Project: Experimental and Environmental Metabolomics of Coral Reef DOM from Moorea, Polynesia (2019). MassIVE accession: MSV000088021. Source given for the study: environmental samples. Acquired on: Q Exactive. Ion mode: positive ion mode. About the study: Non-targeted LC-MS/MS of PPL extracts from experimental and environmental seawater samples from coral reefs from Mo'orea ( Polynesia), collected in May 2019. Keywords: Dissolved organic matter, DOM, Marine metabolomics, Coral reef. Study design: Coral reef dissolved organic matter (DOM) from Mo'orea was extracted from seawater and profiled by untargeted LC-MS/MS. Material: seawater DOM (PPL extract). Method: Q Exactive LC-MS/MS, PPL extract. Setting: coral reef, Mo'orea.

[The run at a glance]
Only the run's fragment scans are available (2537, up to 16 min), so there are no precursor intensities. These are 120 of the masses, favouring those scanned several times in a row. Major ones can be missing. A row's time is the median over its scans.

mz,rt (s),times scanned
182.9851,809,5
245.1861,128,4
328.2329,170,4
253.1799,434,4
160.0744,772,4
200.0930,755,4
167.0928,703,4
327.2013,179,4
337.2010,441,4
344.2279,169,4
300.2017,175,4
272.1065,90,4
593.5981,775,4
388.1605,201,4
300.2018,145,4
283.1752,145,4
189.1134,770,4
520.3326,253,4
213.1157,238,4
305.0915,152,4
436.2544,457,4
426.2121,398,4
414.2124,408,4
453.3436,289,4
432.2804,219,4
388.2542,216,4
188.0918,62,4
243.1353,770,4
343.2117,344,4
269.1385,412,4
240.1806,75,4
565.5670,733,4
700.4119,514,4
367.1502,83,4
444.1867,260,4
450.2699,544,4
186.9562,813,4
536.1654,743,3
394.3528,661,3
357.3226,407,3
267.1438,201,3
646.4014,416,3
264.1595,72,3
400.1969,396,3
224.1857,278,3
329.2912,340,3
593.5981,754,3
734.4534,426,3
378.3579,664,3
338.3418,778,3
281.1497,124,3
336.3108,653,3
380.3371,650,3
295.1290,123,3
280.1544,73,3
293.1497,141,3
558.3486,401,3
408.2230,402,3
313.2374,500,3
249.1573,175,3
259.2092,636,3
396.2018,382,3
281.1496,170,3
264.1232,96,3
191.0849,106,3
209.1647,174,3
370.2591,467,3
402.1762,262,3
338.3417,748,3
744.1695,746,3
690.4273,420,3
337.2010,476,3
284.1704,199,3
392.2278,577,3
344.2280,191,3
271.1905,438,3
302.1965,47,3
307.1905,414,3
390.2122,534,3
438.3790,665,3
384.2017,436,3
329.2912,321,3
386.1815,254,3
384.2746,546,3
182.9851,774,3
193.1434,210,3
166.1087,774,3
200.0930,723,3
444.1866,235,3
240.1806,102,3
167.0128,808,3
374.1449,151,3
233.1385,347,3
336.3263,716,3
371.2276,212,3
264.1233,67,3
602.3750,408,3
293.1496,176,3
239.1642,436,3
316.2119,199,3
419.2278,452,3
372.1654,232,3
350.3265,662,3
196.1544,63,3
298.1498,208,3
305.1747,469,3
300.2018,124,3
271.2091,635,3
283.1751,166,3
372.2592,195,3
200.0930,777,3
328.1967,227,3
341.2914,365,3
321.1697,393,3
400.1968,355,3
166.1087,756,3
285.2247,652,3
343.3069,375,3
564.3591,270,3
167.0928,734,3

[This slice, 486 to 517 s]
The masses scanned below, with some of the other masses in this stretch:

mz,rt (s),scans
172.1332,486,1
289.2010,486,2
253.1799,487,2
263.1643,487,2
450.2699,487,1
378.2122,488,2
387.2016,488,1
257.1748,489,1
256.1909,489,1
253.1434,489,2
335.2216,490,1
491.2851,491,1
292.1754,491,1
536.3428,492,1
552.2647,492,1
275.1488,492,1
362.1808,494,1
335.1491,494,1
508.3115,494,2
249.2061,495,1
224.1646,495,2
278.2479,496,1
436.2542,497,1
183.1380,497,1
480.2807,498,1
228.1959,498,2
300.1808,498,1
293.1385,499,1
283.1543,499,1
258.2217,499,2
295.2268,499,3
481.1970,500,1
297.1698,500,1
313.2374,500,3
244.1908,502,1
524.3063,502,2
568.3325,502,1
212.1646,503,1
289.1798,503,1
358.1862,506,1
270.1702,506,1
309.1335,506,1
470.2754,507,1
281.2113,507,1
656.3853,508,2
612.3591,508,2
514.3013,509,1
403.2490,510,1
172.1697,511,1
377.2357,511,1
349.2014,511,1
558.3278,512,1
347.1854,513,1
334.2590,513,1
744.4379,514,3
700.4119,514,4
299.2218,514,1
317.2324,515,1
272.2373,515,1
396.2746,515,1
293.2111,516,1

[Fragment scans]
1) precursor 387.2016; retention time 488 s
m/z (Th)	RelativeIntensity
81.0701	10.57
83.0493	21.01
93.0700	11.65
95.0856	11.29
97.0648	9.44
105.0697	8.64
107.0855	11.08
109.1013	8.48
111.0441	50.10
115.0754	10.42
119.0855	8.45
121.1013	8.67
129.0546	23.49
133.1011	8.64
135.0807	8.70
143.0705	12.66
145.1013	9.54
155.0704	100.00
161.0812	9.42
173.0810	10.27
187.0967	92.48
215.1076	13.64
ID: Ion formula probably C19H31O8+. (p = 0.82).
Fragment ions:
- 187.0967 C9H15O4+
- 173.0810 C8H13O4+
- 161.0812 C7H13O4+
- 155.0704 C8H11O3+
- 145.1013 C11H13+
- 143.0705 C7H11O3+
- 135.0807 C9H11O+
- 133.1011 C10H13+
- 129.0546 C6H9O3+
- 121.1013 C9H13+
- 119.0855 C9H11+
- 115.0754 C6H11O2+
- 111.0441 C6H7O2+
- 109.1013 C8H13+
- 107.0855 C8H11+
- 105.0697 C8H9+
- 97.0648 C6H9O+
- 95.0856 C7H11+
- 93.0700 C7H9+
- 83.0493 C5H7O+
- 81.0701 C6H9+

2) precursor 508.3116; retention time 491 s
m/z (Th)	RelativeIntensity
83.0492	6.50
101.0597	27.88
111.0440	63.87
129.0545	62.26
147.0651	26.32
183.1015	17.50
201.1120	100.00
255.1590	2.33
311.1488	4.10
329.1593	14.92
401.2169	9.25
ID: [M+NH4]+ of C24H42O10, probably O=C(CCCCC(=O)OCCCCOC(=O)CCCCC(=O)OCCCCO)OCCCCO. (p = 0.78).
Fragment ions:
- 201.1120 C10H17O4+
- 183.1015 C10H15O3+
- 147.0651 C6H11O4+
- 129.0545 C6H9O3+
- 111.0440 C6H7O2+
- 101.0597 C5H9O2+
- 83.0492 C5H7O+
Chance of each structure for C24H42O10 [M+NH4]+:
- O=C(CCCCC(=O)OCCCCOC(=O)CCCCC(=O)OCCCCO)OCCCCO, p=0.78
- not listed, p=0.22

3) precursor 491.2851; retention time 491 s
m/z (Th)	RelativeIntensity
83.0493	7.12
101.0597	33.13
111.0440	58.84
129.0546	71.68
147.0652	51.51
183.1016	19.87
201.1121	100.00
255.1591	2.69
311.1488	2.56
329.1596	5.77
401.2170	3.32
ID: Appears at about the same time as scan 2, and the two masses fit one molecule, C24H42O10, as [M+NH4]+ there and [M+H]+ here. So this ion is probably C24H43O10+.
Fragment ions:
- 329.1596 C16H25O7+
- 201.1121 C10H17O4+
- 183.1016 C10H15O3+
- 147.0652 C6H11O4+
- 129.0546 C6H9O3+
- 111.0440 C6H7O2+
- 101.0597 C5H9O2+
- 83.0493 C5H7O+

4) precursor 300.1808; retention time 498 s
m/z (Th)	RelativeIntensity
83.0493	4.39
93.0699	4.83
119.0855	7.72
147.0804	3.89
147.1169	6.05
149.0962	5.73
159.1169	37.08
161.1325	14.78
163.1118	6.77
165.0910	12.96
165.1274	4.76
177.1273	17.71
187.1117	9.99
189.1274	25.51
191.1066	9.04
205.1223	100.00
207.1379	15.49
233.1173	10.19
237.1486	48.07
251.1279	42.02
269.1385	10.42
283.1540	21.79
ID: Ion C15H26NO5+, likely [M+NH4]+ of C15H22O5; structure open. (p = 0.99).
Fragment ions:
- 283.1540 C15H23O5+ (loss of NH3)
- 269.1385 C14H21O5+ (loss of CH5N)
- 251.1279 C14H19O4+
- 237.1486 C14H21O3+ (loss of CH5NO2)
- 233.1173 C14H17O3+
- 207.1379 C13H19O2+ (loss of C2H7NO3)
- 205.1223 C13H17O2+
- 191.1066 C12H15O2+
- 189.1274 C13H17O+
- 187.1117 C13H15O+
- 177.1273 C12H17O+
- 165.1274 C11H17O+
- 165.0910 C10H13O2+
- 163.1118 C11H15O+
- 161.1325 C12H17+
- 159.1169 C12H15+
- 149.0962 C10H13O+
- 147.1169 C11H15+
- 119.0855 C9H11+
- 93.0699 C7H9+
- 83.0493 C5H7O+

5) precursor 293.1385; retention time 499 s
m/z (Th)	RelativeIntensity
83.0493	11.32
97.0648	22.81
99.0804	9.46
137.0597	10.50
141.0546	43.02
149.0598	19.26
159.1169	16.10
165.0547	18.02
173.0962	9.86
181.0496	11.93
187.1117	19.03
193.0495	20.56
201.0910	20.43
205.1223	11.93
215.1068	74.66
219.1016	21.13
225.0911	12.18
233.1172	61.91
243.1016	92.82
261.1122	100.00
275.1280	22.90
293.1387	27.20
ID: The ion is C16H21O5+. (p = 1.00).
Fragment ions:
- 293.1387 C16H21O5+ (precursor)
- 275.1280 C16H19O4+ (loss of H2O)
- 261.1122 C15H17O4+ (loss of CH4O)
- 243.1016 C15H15O3+
- 233.1172 C14H17O3+ (loss of C2H4O2)
- 225.0911 C15H13O2+
- 219.1016 C13H15O3+ (loss of C3H6O2)
- 215.1068 C14H15O2+ (loss of C2H6O3)
- 205.1223 C13H17O2+ (loss of C3H4O3)
- 201.0910 C13H13O2+ (loss of C3H8O3)
- 193.0495 C10H9O4+
- 187.1117 C13H15O+
- 181.0496 C9H9O4+
- 173.0962 C12H13O+
- 165.0547 C9H9O3+
- 159.1169 C12H15+
- 149.0598 C9H9O2+
- 141.0546 C7H9O3+
- 137.0597 C8H9O2+
- 99.0804 C6H11O+
- 97.0648 C6H9O+
- 83.0493 C5H7O+

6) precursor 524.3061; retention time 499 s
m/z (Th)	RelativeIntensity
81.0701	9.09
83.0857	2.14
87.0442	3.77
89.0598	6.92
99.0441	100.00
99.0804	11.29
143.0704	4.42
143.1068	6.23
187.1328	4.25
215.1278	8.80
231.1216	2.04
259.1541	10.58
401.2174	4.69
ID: Ion C24H46NO11+, likely [M+NH4]+ of C24H42O11; structure open. (p = 0.94).
Fragment ions:
- 259.1541 C13H23O5+
- 215.1278 C11H19O4+
- 187.1328 C10H19O3+
- 143.1068 C8H15O2+
- 143.0704 C7H11O3+
- 99.0804 C6H11O+
- 99.0441 C5H7O2+
- 89.0598 C4H9O2+
- 81.0701 C6H9+

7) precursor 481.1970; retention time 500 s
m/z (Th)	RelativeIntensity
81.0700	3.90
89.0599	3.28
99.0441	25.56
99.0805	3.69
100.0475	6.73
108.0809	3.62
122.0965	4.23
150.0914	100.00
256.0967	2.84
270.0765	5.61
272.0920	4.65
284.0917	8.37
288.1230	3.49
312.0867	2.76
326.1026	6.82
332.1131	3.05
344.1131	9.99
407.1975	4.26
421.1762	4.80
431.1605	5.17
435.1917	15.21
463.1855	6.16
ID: Ion C26H29N2O7+, likely [M+H]+ of C26H28N2O7; structure open. (p = 0.85).
Fragment ions:
- 463.1855 C26H27N2O6+ (loss of H2O)
- 435.1917 C25H27N2O5+ (loss of CH2O2)
- 431.1605 C25H23N2O5+
- 421.1762 C24H25N2O5+ (loss of C2H4O2)
- 407.1975 C24H27N2O4+ (loss of C2H2O3)
- 344.1131 C18H18NO6+
- 326.1026 C18H16NO5+
- 284.0917 C16H14NO4+
- 272.0920 C15H14NO4+
- 270.0765 C15H12NO4+
- 150.0914 C9H12NO+
- 122.0965 C8H12N+
- 99.0441 C5H7O2+

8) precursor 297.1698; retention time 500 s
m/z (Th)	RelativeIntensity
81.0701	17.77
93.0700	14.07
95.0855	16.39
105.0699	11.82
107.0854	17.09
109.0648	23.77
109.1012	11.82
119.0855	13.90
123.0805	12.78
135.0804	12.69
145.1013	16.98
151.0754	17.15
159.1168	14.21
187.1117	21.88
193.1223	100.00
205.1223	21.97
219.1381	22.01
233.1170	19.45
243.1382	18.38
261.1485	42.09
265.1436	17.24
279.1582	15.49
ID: The ion is C16H25O5+. (p = 1.00).
Fragment ions:
- 265.1436 C15H21O4+ (loss of CH4O)
- 261.1485 C16H21O3+ (loss of 2 H2O)
- 243.1382 C16H19O2+ (loss of 3 H2O)
- 233.1170 C14H17O3+
- 219.1381 C14H19O2+ (loss of C2H6O3)
- 205.1223 C13H17O2+ (loss of C3H8O3)
- 193.1223 C12H17O2+
- 187.1117 C13H15O+
- 159.1168 C12H15+
- 151.0754 C9H11O2+
- 145.1013 C11H13+
- 135.0804 C9H11O+
- 123.0805 C8H11O+
- 119.0855 C9H11+
- 109.1012 C8H13+
- 109.0648 C7H9O+
- 107.0854 C8H11+
- 105.0699 C8H9+
- 95.0855 C7H11+
- 93.0700 C7H9+
- 81.0701 C6H9+

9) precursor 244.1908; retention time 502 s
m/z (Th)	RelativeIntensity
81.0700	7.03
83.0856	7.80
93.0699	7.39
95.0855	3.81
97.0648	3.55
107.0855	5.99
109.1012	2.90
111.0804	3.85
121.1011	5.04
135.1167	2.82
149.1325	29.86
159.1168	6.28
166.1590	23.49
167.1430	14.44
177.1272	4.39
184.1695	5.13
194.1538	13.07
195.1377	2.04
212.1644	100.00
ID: Ion C13H26NO3+, likely [M+H]+ of C13H25NO3; structure open. (p = 1.00).
Fragment ions:
- 212.1644 C12H22NO2+ (loss of CH4O)
- 194.1538 C12H20NO+
- 184.1695 C11H22NO+ (loss of C2H4O2)
- 177.1272 C12H17O+
- 167.1430 C11H19O+ (loss of C2H7NO2)
- 166.1590 C11H20N+ (loss of C2H6O3)
- 159.1168 C12H15+
- 149.1325 C11H17+
- 121.1011 C9H13+
- 107.0855 C8H11+
- 93.0699 C7H9+
- 83.0856 C6H11+
- 81.0700 C6H9+

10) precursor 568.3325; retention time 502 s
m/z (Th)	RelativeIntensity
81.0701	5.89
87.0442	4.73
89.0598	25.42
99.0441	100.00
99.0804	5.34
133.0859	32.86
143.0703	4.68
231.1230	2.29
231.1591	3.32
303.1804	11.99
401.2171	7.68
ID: Ion C26H50NO12+, likely [M+NH4]+ of C26H46O12; structure open. (p = 0.98).
Fragment ions:
- 303.1804 C15H27O6+
- 143.0703 C7H11O3+
- 133.0859 C6H13O3+
- 99.0804 C6H11O+
- 99.0441 C5H7O2+
- 89.0598 C4H9O2+
- 87.0442 C4H7O2+
- 81.0701 C6H9+

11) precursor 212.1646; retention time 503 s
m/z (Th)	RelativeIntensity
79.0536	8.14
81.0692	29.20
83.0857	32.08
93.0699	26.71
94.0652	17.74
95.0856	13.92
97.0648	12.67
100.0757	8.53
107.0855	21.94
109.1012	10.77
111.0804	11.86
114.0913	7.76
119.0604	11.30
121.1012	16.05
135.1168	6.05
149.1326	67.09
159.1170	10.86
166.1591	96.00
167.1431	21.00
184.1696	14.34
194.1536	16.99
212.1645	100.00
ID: The ion is C12H22NO2+. (p = 1.00).
Fragment ions:
- 212.1645 C12H22NO2+ (precursor)
- 194.1536 C12H20NO+ (loss of H2O)
- 184.1696 C11H22NO+ (loss of CO)
- 167.1431 C11H19O+ (loss of CH3NO)
- 166.1591 C11H20N+ (loss of CH2O2)
- 159.1170 C12H15+ (loss of 2 H2O + NH3)
- 149.1326 C11H17+ (loss of CH5NO2)
- 135.1168 C10H15+ (loss of C2H7NO2)
- 121.1012 C9H13+ (loss of C3H9NO2)
- 114.0913 C6H12NO+ (loss of C6H10O)
- 111.0804 C7H11O+
- 109.1012 C8H13+
- 107.0855 C8H11+
- 100.0757 C5H10NO+
- 97.0648 C6H9O+
- 95.0856 C7H11+
- 94.0652 C6H8N+
- 93.0699 C7H9+
- 83.0857 C6H11+
- 81.0692 C6H9+
- 79.0536 C6H7+

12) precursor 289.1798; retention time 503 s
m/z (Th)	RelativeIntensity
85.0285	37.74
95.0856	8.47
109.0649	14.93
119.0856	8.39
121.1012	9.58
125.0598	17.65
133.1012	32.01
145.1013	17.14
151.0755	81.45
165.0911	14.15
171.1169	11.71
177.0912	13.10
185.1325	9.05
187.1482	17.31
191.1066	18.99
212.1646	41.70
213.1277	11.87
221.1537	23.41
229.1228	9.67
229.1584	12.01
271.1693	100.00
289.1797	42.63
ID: The ion is C18H25O3+. (p = 1.00).
Fragment ions:
- 289.1797 C18H25O3+ (precursor)
- 271.1693 C18H23O2+ (loss of H2O)
- 229.1584 C16H21O+ (loss of C2H4O2)
- 229.1228 C15H17O2+ (loss of C3H8O)
- 221.1537 C14H21O2+ (loss of C4H4O)
- 213.1277 C15H17O+ (loss of C3H8O2)
- 191.1066 C12H15O2+ (loss of C6H10O)
- 187.1482 C14H19+
- 185.1325 C14H17+
- 177.0912 C11H13O2+
- 171.1169 C13H15+
- 165.0911 C10H13O2+
- 151.0755 C9H11O2+
- 145.1013 C11H13+
- 133.1012 C10H13+
- 125.0598 C7H9O2+
- 121.1012 C9H13+
- 119.0856 C9H11+
- 109.0649 C7H9O+
- 95.0856 C7H11+
- 85.0285 C4H5O2+

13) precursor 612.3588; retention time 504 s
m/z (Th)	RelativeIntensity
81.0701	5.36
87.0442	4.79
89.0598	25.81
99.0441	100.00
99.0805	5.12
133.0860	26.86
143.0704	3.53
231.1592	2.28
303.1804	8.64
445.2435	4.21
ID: Ion C28H54NO13+, likely [M+NH4]+ of C28H50O13; structure open. (p = 0.98).
Fragment ions:
- 303.1804 C15H27O6+
- 133.0860 C6H13O3+
- 99.0805 C6H11O+
- 99.0441 C5H7O2+
- 89.0598 C4H9O2+
- 87.0442 C4H7O2+
- 81.0701 C6H9+

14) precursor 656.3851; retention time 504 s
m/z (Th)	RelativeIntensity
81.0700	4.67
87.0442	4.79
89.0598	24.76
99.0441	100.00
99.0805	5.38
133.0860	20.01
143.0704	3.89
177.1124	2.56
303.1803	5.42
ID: Ion C30H58NO14+, likely [M+NH4]+ of C30H54O14; structure open. (p = 0.99).
Fragment ions:
- 303.1803 C15H27O6+
- 133.0860 C6H13O3+
- 99.0805 C6H11O+
- 99.0441 C5H7O2+
- 89.0598 C4H9O2+
- 87.0442 C4H7O2+
- 81.0700 C6H9+

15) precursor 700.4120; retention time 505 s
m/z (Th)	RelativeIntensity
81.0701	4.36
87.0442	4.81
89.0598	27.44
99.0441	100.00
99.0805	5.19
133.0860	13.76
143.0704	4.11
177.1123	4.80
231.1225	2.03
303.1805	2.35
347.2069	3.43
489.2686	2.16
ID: Ion C32H62NO15+, likely [M+NH4]+ of C32H58O15; structure open. (p = 0.99).
Fragment ions:
- 177.1123 C8H17O4+
- 143.0704 C7H11O3+
- 133.0860 C6H13O3+
- 99.0805 C6H11O+
- 99.0441 C5H7O2+
- 89.0598 C4H9O2+
- 87.0442 C4H7O2+
- 81.0701 C6H9+

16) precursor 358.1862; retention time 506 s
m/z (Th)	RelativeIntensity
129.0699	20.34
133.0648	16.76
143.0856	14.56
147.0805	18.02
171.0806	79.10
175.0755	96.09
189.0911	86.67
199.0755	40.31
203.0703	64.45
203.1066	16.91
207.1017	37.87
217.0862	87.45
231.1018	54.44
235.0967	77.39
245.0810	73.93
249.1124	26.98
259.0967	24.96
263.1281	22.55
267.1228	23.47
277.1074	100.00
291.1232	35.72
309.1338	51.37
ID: Ion formula probably C17H28NO7+. (p = 0.78).
Fragment ions:
- 309.1338 C16H21O6+
- 291.1232 C16H19O5+
- 277.1074 C15H17O5+
- 267.1228 C14H19O5+ (loss of C3H9NO2)
- 263.1281 C15H19O4+
- 259.0967 C15H15O4+
- 249.1124 C14H17O4+
- 245.0810 C14H13O4+
- 231.1018 C14H15O3+
- 207.1017 C12H15O3+
- 189.0911 C12H13O2+
- 175.0755 C11H11O2+
- 171.0806 C12H11O+
- 147.0805 C10H11O+
- 143.0856 C11H11+
- 133.0648 C9H9O+
- 129.0699 C10H9+

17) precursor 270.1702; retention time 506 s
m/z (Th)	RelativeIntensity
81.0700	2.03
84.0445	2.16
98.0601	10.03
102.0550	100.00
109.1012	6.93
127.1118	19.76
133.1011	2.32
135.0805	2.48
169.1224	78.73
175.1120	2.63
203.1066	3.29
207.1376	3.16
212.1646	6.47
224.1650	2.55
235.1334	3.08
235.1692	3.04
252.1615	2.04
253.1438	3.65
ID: Ion C14H24NO4+, likely [M+H]+ of C14H23NO4; structure open. (p = 0.91).
Fragment ions:
- 212.1646 C12H22NO2+ (loss of C2H2O2)
- 169.1224 C10H17O2+
- 127.1118 C8H15O+
- 109.1012 C8H13+
- 102.0550 C4H8NO2+
- 98.0601 C5H8NO+

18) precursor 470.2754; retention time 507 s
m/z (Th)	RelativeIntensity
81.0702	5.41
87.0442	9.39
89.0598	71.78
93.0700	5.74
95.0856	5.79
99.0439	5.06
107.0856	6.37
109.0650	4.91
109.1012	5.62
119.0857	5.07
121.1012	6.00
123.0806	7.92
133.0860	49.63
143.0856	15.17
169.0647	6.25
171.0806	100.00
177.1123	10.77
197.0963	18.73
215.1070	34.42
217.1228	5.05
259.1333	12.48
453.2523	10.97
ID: Ion C24H40NO8+, likely [M+NH4]+ of C24H36O8; structure open. (p = 1.00).
Fragment ions:
- 217.1228 C14H17O2+
- 215.1070 C14H15O2+
- 197.0963 C14H13O+
- 177.1123 C8H17O4+
- 171.0806 C12H11O+
- 169.0647 C12H9O+
- 143.0856 C11H11+
- 133.0860 C6H13O3+
- 123.0806 C8H11O+
- 121.1012 C9H13+
- 119.0857 C9H11+
- 109.1012 C8H13+
- 109.0650 C7H9O+
- 107.0856 C8H11+
- 99.0439 C5H7O2+
- 95.0856 C7H11+
- 93.0700 C7H9+
- 89.0598 C4H9O2+
- 87.0442 C4H7O2+
- 81.0702 C6H9+

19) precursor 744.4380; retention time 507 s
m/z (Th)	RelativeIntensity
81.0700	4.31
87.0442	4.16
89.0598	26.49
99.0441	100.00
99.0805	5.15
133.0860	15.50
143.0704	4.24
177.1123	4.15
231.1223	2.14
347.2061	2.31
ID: Ion C34H66NO16+, likely [M+NH4]+ of C34H62O16; structure open. (p = 0.99).
Fragment ions:
- 177.1123 C8H17O4+
- 143.0704 C7H11O3+
- 133.0860 C6H13O3+
- 99.0805 C6H11O+
- 99.0441 C5H7O2+
- 89.0598 C4H9O2+
- 87.0442 C4H7O2+
- 81.0700 C6H9+

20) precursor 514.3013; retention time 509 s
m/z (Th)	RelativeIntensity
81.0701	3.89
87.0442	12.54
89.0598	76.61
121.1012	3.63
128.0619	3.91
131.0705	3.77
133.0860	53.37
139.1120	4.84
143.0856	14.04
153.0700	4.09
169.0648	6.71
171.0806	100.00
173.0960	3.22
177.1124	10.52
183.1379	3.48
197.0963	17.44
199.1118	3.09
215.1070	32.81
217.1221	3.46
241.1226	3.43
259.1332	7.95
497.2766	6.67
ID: Ion C26H44NO9+, likely [M+NH4]+ of C26H40O9; structure open. (p = 0.99). Class: Naphthalenes.
Fragment ions:
- 259.1332 C16H19O3+
- 215.1070 C14H15O2+
- 197.0963 C14H13O+
- 177.1124 C8H17O4+
- 171.0806 C12H11O+
- 169.0648 C12H9O+
- 153.0700 C12H9+
- 143.0856 C11H11+
- 139.1120 C9H15O+
- 133.0860 C6H13O3+
- 89.0598 C4H9O2+
- 87.0442 C4H7O2+

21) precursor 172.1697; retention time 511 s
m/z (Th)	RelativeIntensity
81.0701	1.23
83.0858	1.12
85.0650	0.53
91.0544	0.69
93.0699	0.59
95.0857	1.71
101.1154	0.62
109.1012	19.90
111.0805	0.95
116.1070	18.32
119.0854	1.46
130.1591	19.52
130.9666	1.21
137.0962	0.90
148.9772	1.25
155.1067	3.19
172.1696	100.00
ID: Ion C10H22NO+, likely [M+H]+ of C10H21NO; structure open. (p = 0.97).
Fragment ions:
- 172.1696 C10H22NO+ (precursor)
- 130.1591 C8H20N+ (loss of C2H2O)
- 116.1070 C6H14NO+ (loss of C4H8)
- 109.1012 C8H13+
- 95.0857 C7H11+
- 83.0858 C6H11+ (loss of C4H11NO)
- 81.0701 C6H9+
Chance of each structure for C10H21NO [M+H]+:
- N,N-Dibutylacetamide, CCCCN(CCCC)C(C)=O, p=0.14
- not listed, p=0.86

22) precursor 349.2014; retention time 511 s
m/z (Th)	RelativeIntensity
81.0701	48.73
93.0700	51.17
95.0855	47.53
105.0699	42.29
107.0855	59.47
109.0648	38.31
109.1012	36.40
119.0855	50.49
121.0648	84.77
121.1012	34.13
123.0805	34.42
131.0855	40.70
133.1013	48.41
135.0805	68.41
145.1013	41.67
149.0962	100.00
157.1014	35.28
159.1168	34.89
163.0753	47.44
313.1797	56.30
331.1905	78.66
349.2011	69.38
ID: The ion is C20H29O5+. (p = 1.00).
Fragment ions:
- 349.2011 C20H29O5+ (precursor)
- 331.1905 C20H27O4+ (loss of H2O)
- 313.1797 C20H25O3+ (loss of 2 H2O)
- 163.0753 C10H11O2+
- 159.1168 C12H15+
- 157.1014 C12H13+
- 149.0962 C10H13O+
- 145.1013 C11H13+
- 135.0805 C9H11O+
- 133.1013 C10H13+
- 131.0855 C10H11+
- 123.0805 C8H11O+
- 121.1012 C9H13+
- 121.0648 C8H9O+
- 119.0855 C9H11+
- 109.1012 C8H13+
- 109.0648 C7H9O+
- 107.0855 C8H11+
- 105.0699 C8H9+
- 95.0855 C7H11+
- 93.0700 C7H9+
- 81.0701 C6H9+

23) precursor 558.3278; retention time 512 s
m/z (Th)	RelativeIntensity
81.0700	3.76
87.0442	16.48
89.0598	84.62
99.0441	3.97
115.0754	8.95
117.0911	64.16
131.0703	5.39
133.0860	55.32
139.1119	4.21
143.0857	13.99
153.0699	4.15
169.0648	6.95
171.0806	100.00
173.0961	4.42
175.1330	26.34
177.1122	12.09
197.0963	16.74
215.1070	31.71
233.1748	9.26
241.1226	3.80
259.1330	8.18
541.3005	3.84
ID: Ion C28H48NO10+, likely [M+NH4]+ of C28H44O10; structure open. (p = 0.99).
Fragment ions:
- 259.1330 C16H19O3+
- 233.1748 C12H25O4+
- 215.1070 C14H15O2+
- 197.0963 C14H13O+
- 177.1122 C8H17O4+
- 175.1330 C9H19O3+
- 173.0961 C12H13O+
- 171.0806 C12H11O+
- 169.0648 C12H9O+
- 153.0699 C12H9+
- 143.0857 C11H11+
- 139.1119 C9H15O+
- 133.0860 C6H13O3+
- 131.0703 C6H11O3+
- 117.0911 C6H13O2+
- 115.0754 C6H11O2+
- 89.0598 C4H9O2+
- 87.0442 C4H7O2+
Chance of each structure for C28H44O10 [M+NH4]+:
- OCCOCCOCCOCCOCCOCCOCCOCCOCCOc1cccc2ccccc12, p=0.20
- OCCOCCOCCOCCOCCOCCOCCOCCOCCOc1ccc2ccccc2c1, p=0.12
- not listed, p=0.68

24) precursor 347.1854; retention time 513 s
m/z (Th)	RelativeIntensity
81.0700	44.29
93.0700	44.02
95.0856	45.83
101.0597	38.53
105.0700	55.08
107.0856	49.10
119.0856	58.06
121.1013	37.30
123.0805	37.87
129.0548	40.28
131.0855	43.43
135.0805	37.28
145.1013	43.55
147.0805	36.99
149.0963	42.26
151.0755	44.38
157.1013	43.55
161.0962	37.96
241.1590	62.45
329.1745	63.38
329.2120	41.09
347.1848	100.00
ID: The ion is C20H27O5+. (p = 0.99).
Fragment ions:
- 347.1848 C20H27O5+ (precursor)
- 329.1745 C20H25O4+ (loss of H2O)
- 241.1590 C17H21O+
- 161.0962 C11H13O+
- 157.1013 C12H13+
- 151.0755 C9H11O2+
- 149.0963 C10H13O+
- 147.0805 C10H11O+
- 145.1013 C11H13+
- 135.0805 C9H11O+
- 131.0855 C10H11+
- 129.0548 C6H9O3+
- 123.0805 C8H11O+
- 121.1013 C9H13+
- 119.0856 C9H11+
- 107.0856 C8H11+
- 105.0700 C8H9+
- 101.0597 C5H9O2+
- 95.0856 C7H11+
- 93.0700 C7H9+
- 81.0700 C6H9+

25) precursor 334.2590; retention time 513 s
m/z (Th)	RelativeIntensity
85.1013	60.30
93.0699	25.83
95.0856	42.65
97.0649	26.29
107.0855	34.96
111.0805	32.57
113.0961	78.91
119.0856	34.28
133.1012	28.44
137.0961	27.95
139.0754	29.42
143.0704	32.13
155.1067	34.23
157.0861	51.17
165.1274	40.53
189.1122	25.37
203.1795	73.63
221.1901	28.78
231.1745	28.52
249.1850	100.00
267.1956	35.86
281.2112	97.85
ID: Ion C17H36NO5+, likely [M+NH4]+ of C17H32O5; structure open. (p = 0.90).
Fragment ions:
- 281.2112 C17H29O3+ (loss of 2 H2O + NH3)
- 267.1956 C16H27O3+
- 249.1850 C16H25O2+
- 231.1745 C16H23O+
- 221.1901 C15H25O+
- 203.1795 C15H23+
- 189.1122 C9H17O4+
- 165.1274 C11H17O+
- 157.0861 C8H13O3+
- 155.1067 C9H15O2+
- 143.0704 C7H11O3+
- 139.0754 C8H11O2+
- 137.0961 C9H13O+
- 133.1012 C10H13+
- 119.0856 C9H11+
- 113.0961 C7H13O+
- 111.0805 C7H11O+
- 107.0855 C8H11+
- 97.0649 C6H9O+
- 95.0856 C7H11+
- 93.0699 C7H9+
- 85.1013 C6H13+

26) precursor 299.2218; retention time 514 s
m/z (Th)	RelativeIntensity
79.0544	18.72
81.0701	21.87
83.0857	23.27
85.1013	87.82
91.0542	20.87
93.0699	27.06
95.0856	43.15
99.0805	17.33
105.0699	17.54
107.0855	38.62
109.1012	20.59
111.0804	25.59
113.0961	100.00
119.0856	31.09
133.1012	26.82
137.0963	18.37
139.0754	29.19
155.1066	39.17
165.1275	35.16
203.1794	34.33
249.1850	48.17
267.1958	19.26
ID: Comes out with scan 25, and the two masses fit one molecule, C17H32O5, as [M+NH4]+ there and [M+H-H2O]+ here. That would make the ion C17H31O4+.
Fragment ions:
- 267.1958 C16H27O3+ (loss of CH4O)
- 249.1850 C16H25O2+
- 203.1794 C15H23+
- 165.1275 C11H17O+
- 155.1066 C9H15O2+
- 139.0754 C8H11O2+
- 137.0963 C9H13O+
- 133.1012 C10H13+
- 119.0856 C9H11+
- 113.0961 C7H13O+
- 111.0804 C7H11O+
- 109.1012 C8H13+
- 107.0855 C8H11+
- 105.0699 C8H9+
- 99.0805 C6H11O+
- 95.0856 C7H11+
- 93.0699 C7H9+
- 91.0542 C7H7+
- 85.1013 C6H13+
- 83.0857 C6H11+
- 81.0701 C6H9+
- 79.0544 C6H7+

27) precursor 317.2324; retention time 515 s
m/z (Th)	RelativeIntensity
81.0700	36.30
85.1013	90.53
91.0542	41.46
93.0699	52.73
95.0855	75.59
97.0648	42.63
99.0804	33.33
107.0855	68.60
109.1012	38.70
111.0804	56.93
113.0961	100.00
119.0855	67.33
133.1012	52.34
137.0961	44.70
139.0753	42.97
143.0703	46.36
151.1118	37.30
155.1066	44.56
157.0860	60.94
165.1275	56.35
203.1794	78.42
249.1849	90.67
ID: Elutes with scan 25, and the two masses fit one molecule, C17H32O5, as [M+NH4]+ there and [M+H]+ here. That would make the ion C17H33O5+.
Fragment ions:
- 249.1849 C16H25O2+
- 203.1794 C15H23+
- 165.1275 C11H17O+
- 157.0860 C8H13O3+
- 155.1066 C9H15O2+
- 151.1118 C10H15O+
- 143.0703 C7H11O3+
- 139.0753 C8H11O2+
- 137.0961 C9H13O+
- 133.1012 C10H13+
- 119.0855 C9H11+
- 113.0961 C7H13O+
- 111.0804 C7H11O+
- 109.1012 C8H13+
- 107.0855 C8H11+
- 99.0804 C6H11O+
- 97.0648 C6H9O+
- 95.0855 C7H11+
- 93.0699 C7H9+
- 91.0542 C7H7+
- 85.1013 C6H13+
- 81.0700 C6H9+

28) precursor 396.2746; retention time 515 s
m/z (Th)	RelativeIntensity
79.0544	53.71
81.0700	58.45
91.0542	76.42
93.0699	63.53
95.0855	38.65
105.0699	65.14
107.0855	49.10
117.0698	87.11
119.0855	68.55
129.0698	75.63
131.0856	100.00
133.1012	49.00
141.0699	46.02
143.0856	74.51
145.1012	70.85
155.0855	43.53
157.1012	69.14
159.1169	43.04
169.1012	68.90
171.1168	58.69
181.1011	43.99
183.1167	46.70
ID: The ion is C22H38NO5+. (p = 1.00).
Fragment ions:
- 183.1167 C14H15+
- 181.1011 C14H13+
- 171.1168 C13H15+
- 169.1012 C13H13+
- 159.1169 C12H15+
- 157.1012 C12H13+
- 155.0855 C12H11+
- 145.1012 C11H13+
- 143.0856 C11H11+
- 141.0699 C11H9+
- 133.1012 C10H13+
- 131.0856 C10H11+
- 129.0698 C10H9+
- 119.0855 C9H11+
- 117.0698 C9H9+
- 107.0855 C8H11+
- 105.0699 C8H9+
- 95.0855 C7H11+
- 93.0699 C7H9+
- 91.0542 C7H7+
- 81.0700 C6H9+
- 79.0544 C6H7+

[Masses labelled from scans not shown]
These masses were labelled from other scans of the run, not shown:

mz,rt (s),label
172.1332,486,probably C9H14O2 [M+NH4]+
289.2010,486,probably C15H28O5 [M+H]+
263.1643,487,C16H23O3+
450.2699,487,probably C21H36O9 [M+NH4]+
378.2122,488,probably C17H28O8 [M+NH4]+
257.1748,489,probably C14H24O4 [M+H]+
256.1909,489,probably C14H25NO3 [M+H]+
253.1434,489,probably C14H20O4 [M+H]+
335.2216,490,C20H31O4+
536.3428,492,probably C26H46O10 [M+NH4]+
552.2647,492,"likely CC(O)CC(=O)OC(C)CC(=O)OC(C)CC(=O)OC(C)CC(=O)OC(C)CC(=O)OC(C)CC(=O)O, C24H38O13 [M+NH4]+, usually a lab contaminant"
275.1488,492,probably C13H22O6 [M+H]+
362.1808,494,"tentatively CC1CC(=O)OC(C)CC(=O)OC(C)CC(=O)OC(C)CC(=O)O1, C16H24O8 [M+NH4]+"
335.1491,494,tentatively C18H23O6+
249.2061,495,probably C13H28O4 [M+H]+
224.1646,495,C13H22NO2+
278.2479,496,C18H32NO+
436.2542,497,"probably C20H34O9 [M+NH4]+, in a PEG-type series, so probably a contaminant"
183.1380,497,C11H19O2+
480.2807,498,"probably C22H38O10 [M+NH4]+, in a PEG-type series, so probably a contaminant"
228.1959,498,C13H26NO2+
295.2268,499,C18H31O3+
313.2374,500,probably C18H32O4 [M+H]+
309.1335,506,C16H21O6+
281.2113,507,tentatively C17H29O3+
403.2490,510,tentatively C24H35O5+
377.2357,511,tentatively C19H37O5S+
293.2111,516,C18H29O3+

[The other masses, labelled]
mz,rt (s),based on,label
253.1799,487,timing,probably [M+H-2H2O]+ of the molecule that gives 289.2010 (C15H28O5)
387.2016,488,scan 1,tentatively C19H31O8+
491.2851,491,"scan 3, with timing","probably [M+H]+ of the molecule that gives 508.3115 (C24H42O10), usually a lab contaminant"
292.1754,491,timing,probably [M+NH4]+ of the molecule that gives 275.1488 (C13H22O6)
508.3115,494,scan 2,"likely O=C(CCCCC(=O)OCCCCOC(=O)CCCCC(=O)OCCCCO)OCCCCO, C24H42O10 [M+NH4]+, usually a lab contaminant"
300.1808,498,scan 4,probably C15H22O5 [M+NH4]+
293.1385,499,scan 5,C16H21O5+
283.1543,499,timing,probably [M+H]+ of the molecule that gives 300.1808 (C15H22O5)
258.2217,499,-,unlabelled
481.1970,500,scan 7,probably C26H28N2O7 [M+H]+
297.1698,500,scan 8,C16H25O5+
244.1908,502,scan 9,probably C13H25NO3 [M+H]+
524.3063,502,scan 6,"probably C24H42O11 [M+NH4]+, in a PEG-type series, so probably a contaminant"
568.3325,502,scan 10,"probably C26H46O12 [M+NH4]+, in a PEG-type series, so probably a contaminant"
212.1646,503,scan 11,C12H22NO2+
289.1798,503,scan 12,C18H25O3+
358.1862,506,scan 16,tentatively C17H28NO7+
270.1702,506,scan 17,probably C14H23NO4 [M+H]+
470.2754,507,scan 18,probably C24H36O8 [M+NH4]+
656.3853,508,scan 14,"probably C30H54O14 [M+NH4]+, in a PEG-type series, so probably a contaminant"
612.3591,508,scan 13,"probably C28H50O13 [M+NH4]+, in a PEG-type series, so probably a contaminant"
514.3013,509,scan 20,probably C26H40O9 [M+NH4]+
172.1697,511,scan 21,probably C10H21NO [M+H]+
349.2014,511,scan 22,C20H29O5+
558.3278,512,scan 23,probably C28H44O10 [M+NH4]+
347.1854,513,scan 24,C20H27O5+
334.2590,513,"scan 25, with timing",probably [M+NH4]+ of the molecule that gives 317.2324 (C17H32O5)
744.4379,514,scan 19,"probably C34H62O16 [M+NH4]+, in a PEG-type series, so probably a contaminant"
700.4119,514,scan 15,"probably C32H58O15 [M+NH4]+, in a PEG-type series, so probably a contaminant"
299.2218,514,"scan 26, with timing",probably [M+H-H2O]+ of the molecule that gives 317.2324 (C17H32O5)
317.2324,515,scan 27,probably C17H32O5 [M+H]+
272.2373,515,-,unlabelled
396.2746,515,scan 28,C22H38NO5+

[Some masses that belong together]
- At 486 s, 2 masses probably come from one molecule, C15H28O5: 289.2010 [M+H]+ and 253.1799 [M+H-2H2O]+.
- At 492 s, 2 masses probably come from one molecule, C13H22O6: 275.1488 [M+H]+ and 292.1754 [M+NH4]+.
- At 494 s, 2 masses probably come from one molecule, likely O=C(CCCCC(=O)OCCCCOC(=O)CCCCC(=O)OCCCCO)OCCCCO (C24H42O10), usually a lab contaminant: 508.3115 [M+NH4]+ and 491.2851 [M+H]+.
- At 498 s, 2 masses probably come from one molecule, C15H22O5: 300.1808 [M+NH4]+ and 283.1543 [M+H]+.
- At 515 s, 3 masses probably come from one molecule, C17H32O5: 317.2324 [M+H]+, 334.2590 [M+NH4]+ and 299.2218 [M+H-H2O]+.